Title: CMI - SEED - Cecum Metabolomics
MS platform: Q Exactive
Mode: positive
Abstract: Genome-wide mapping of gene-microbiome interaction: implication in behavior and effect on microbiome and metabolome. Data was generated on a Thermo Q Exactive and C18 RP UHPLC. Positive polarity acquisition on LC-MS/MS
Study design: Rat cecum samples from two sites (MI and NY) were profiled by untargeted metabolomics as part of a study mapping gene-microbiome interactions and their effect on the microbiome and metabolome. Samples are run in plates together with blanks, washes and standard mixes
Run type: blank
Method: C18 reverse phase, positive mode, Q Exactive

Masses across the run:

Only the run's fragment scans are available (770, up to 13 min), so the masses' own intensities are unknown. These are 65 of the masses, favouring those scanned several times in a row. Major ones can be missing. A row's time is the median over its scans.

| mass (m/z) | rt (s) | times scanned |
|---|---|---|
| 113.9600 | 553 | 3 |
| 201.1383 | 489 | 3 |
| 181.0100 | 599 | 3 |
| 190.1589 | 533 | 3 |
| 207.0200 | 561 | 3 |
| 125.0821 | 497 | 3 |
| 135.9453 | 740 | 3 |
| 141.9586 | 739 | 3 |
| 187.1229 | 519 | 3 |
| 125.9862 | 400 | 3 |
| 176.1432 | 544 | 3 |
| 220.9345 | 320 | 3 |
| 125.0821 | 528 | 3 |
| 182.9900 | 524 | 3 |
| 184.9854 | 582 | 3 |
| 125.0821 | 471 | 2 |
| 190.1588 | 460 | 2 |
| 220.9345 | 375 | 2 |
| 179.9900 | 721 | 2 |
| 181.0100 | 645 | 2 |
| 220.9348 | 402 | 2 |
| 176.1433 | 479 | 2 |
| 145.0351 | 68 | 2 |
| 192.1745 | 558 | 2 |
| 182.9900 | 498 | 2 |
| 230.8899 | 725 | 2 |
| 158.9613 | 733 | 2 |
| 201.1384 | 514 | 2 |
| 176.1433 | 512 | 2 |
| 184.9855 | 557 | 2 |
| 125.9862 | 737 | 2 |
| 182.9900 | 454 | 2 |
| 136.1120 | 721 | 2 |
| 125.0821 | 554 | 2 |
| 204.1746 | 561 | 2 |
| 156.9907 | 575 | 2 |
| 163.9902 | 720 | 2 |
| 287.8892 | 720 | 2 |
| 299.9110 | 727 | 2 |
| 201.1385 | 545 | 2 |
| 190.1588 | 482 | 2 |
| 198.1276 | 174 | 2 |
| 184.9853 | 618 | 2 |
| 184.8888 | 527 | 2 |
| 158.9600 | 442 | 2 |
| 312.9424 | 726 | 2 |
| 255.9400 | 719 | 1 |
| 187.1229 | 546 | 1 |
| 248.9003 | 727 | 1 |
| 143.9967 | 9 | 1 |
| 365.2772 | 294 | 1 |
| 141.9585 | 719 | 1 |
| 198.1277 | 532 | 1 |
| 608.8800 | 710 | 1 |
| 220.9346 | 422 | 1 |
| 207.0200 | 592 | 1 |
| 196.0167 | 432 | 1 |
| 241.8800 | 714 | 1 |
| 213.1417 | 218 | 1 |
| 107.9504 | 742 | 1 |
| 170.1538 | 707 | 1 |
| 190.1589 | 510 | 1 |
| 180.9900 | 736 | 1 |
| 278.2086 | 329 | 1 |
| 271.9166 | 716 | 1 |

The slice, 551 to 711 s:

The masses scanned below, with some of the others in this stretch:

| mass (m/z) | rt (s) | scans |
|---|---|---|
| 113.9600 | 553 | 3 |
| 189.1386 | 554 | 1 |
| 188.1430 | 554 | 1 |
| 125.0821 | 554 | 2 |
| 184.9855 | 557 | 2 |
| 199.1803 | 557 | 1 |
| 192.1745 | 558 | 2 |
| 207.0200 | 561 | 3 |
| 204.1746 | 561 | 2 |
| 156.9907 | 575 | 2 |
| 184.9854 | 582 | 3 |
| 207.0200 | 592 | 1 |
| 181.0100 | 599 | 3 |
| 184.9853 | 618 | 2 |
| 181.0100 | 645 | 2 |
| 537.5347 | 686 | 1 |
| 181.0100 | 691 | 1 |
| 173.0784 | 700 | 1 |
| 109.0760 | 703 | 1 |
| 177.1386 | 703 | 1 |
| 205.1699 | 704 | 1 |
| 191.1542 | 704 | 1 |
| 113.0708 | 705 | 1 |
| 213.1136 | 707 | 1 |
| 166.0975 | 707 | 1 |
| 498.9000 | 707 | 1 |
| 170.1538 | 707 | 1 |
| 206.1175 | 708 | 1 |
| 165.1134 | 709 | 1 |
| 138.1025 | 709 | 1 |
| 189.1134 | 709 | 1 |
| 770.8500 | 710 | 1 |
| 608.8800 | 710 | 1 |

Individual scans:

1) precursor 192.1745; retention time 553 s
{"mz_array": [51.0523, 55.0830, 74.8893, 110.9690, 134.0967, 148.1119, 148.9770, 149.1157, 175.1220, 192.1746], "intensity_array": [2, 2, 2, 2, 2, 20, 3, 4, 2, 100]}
The ion is C13H22N+.
Annotated peaks: m/z 134.0967 C9H12N+ | m/z 148.1119 C10H14N+ | m/z 192.1746 C13H22N+ (precursor)

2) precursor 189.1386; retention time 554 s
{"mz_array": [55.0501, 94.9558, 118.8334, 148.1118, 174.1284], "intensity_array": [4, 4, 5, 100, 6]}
The ion is C12H17N2+.
Annotated peaks: m/z 148.1118 C10H14N+

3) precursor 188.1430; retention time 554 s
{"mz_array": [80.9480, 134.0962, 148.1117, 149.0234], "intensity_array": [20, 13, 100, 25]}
Ion C13H18N+, likely [M+H]+ of C13H17N; structure open.
Annotated peaks: m/z 134.0962 C9H12N+ | m/z 148.1117 C10H14N+

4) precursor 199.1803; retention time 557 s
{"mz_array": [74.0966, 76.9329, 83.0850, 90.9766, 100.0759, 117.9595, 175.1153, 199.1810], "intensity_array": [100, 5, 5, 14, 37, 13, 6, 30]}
Ion C11H23N2O+, likely [M+H]+ of C11H22N2O; structure open. Likely class: Organic carbonic acids and derivatives.
Possible structures for C11H22N2O [M+H]+ (probability): 3-cyclohexyl-1,1-diethylurea, CCN(CC)C(=O)NC1CCCCC1: 0.20 | not listed: 0.80
Annotated peaks: m/z 74.0966 C4H12N+ | m/z 83.0850 C6H11+ | m/z 100.0759 C5H10NO+ | m/z 199.1810 C11H23N2O+ (precursor)

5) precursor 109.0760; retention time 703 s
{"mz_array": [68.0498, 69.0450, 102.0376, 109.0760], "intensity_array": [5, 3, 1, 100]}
The ion is C6H9N2+.
Annotated peaks: m/z 68.0498 C4H6N+ | m/z 69.0450 C3H5N2+ | m/z 109.0760 C6H9N2+ (precursor)

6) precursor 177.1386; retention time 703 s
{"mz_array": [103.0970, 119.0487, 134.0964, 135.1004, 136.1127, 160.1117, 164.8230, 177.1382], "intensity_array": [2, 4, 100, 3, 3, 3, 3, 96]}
Ion C11H17N2+, likely [M+H]+ of C11H16N2; structure open.
Possible structures for C11H16N2 [M+H]+ (probability): 1-(3-Methylphenyl)piperazine, Cc1cccc(N2CCNCC2)c1: 0.20 | 1-(4-methylphenyl)piperazine, Cc1ccc(N2CCNCC2)cc1: 0.05 | Ortho-Methylphenylpiperazine, Cc1ccccc1N1CCNCC1: 0.03 | 1-methyl-3-phenylpiperazine, CN1CCNC(c2ccccc2)C1: 0.03 | not listed: 0.69
Annotated peaks: m/z 134.0964 C9H12N+ | m/z 177.1382 C11H17N2+ (precursor)

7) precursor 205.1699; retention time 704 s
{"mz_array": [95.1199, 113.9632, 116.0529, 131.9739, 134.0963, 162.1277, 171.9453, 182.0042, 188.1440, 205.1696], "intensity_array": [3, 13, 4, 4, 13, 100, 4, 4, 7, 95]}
Ion C13H21N2+, likely [M+H]+ of C13H20N2; structure open.
Possible structures for C13H20N2 [M+H]+ (probability): 1-(3,5-dimethylphenyl)-1,4-diazepane, Cc1cc(C)cc(N2CCCNCC2)c1: 0.09 | 1-(2,6-dimethylphenyl)-1,4-diazepane, Cc1cccc(C)c1N1CCCNCC1: 0.05 | 1-(3,4-dimethylphenyl)-1,4-diazepane, Cc1ccc(N2CCCNCC2)cc1C: 0.05 | not listed: 0.81
Annotated peaks: m/z 134.0963 C9H12N+ | m/z 162.1277 C11H16N+ | m/z 188.1440 C13H18N+ | m/z 205.1696 C13H21N2+ (precursor)

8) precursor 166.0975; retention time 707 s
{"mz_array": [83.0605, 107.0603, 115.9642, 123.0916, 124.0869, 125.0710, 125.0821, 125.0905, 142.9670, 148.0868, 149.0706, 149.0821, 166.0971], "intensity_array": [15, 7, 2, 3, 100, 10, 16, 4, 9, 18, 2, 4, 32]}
Ion C8H12N3O+, likely [M+H]+ of C8H11N3O; structure open.
Annotated peaks: m/z 83.0605 C4H7N2+ | m/z 107.0603 C6H7N2+ | m/z 124.0869 C6H10N3+ | m/z 125.0710 C6H9N2O+ | m/z 148.0868 C8H10N3+ | m/z 166.0971 C8H12N3O+ (precursor)

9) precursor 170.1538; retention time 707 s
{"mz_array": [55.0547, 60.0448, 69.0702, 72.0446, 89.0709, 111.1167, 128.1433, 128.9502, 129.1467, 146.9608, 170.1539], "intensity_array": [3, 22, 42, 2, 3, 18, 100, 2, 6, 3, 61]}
The ion is C10H20NO+.
Annotated peaks: m/z 60.0448 C2H6NO+ | m/z 69.0702 C5H9+ | m/z 111.1167 C8H15+ | m/z 128.1433 C8H18N+ | m/z 170.1539 C10H20NO+ (precursor)

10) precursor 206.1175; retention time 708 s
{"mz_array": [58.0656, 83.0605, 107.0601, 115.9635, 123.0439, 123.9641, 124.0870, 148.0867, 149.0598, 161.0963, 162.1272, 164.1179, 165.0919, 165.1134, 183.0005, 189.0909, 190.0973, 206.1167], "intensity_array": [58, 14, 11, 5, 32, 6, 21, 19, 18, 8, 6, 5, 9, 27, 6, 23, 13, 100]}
The ion is C12H16NO2+.
Annotated peaks: m/z 58.0656 C3H8N+ | m/z 123.0439 C7H7O2+ | m/z 149.0598 C9H9O2+ | m/z 161.0963 C11H13O+ | m/z 162.1272 C11H16N+ | m/z 165.0919 C10H13O2+ | m/z 189.0909 C12H13O2+ | m/z 206.1167 C12H16NO2+ (precursor)

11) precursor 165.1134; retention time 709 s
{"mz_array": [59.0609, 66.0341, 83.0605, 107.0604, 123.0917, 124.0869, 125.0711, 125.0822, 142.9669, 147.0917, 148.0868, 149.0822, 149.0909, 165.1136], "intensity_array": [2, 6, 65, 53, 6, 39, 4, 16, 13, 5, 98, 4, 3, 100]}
The ion is C8H13N4+.
Annotated peaks: m/z 66.0341 C4H4N+ | m/z 83.0605 C4H7N2+ | m/z 107.0604 C6H7N2+ | m/z 123.0917 C7H11N2+ | m/z 124.0869 C6H10N3+ | m/z 125.0822 C5H9N4+ | m/z 148.0868 C8H10N3+ | m/z 149.0822 C7H9N4+ | m/z 165.1136 C8H13N4+ (precursor)

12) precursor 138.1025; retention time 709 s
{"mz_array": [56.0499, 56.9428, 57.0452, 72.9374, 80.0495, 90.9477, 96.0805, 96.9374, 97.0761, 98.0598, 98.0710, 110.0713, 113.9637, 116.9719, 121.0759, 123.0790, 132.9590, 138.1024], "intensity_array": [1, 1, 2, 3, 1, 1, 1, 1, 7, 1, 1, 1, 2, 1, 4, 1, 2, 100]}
The ion is C7H12N3+.
Annotated peaks: m/z 56.0499 C3H6N+ | m/z 57.0452 C2H5N2+ | m/z 80.0495 C5H6N+ | m/z 96.0805 C6H10N+ | m/z 97.0761 C5H9N2+ | m/z 98.0710 C4H8N3+ | m/z 110.0713 C5H8N3+ | m/z 121.0759 C7H9N2+ | m/z 138.1024 C7H12N3+ (precursor)

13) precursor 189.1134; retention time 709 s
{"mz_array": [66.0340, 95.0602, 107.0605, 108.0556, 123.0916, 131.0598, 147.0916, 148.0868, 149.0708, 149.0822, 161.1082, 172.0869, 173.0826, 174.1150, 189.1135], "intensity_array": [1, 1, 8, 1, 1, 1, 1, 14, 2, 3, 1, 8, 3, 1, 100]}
The ion is C10H13N4+.
Annotated peaks: m/z 66.0340 C4H4N+ | m/z 107.0605 C6H7N2+ | m/z 108.0556 C5H6N3+ | m/z 131.0598 C8H7N2+ | m/z 147.0916 C9H11N2+ | m/z 148.0868 C8H10N3+ | m/z 149.0822 C7H9N4+ | m/z 172.0869 C10H10N3+ | m/z 173.0826 C9H9N4+ | m/z 189.1135 C10H13N4+ (precursor)

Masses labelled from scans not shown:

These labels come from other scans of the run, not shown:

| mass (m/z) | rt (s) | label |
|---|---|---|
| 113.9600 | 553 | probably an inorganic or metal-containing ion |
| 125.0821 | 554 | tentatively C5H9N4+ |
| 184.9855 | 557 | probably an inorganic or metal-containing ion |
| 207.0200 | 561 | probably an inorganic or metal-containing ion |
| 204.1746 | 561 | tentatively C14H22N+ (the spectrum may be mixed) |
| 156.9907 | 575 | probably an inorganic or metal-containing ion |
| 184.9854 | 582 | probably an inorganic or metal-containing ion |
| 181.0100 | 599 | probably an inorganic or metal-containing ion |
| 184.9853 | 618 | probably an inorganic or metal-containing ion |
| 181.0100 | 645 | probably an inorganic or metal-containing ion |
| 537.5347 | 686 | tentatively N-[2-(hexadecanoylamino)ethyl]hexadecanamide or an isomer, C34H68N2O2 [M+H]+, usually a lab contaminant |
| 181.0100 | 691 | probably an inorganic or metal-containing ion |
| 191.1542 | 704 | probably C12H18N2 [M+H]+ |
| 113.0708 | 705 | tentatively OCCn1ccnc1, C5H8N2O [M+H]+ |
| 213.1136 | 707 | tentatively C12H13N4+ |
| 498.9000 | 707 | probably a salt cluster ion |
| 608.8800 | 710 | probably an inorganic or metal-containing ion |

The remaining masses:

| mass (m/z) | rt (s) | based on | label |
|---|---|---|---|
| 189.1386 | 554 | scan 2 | C12H17N2+ |
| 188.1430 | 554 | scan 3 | probably C13H17N [M+H]+ |
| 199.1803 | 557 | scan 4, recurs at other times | probably C11H22N2O [M+H]+ (perhaps background, or a peak's tail) |
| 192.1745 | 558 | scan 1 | C13H22N+ |
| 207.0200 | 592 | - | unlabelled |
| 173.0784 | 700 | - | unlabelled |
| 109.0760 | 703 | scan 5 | C6H9N2+ |
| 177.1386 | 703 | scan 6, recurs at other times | probably C11H16N2 [M+H]+ (perhaps background, or a peak's tail) |
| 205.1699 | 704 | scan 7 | probably C13H20N2 [M+H]+ |
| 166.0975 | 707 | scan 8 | probably C8H11N3O [M+H]+ |
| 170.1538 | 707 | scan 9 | C10H20NO+ |
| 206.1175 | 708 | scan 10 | C12H16NO2+ |
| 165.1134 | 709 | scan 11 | C8H13N4+ |
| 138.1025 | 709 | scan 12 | C7H12N3+ |
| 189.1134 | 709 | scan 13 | C10H13N4+ |
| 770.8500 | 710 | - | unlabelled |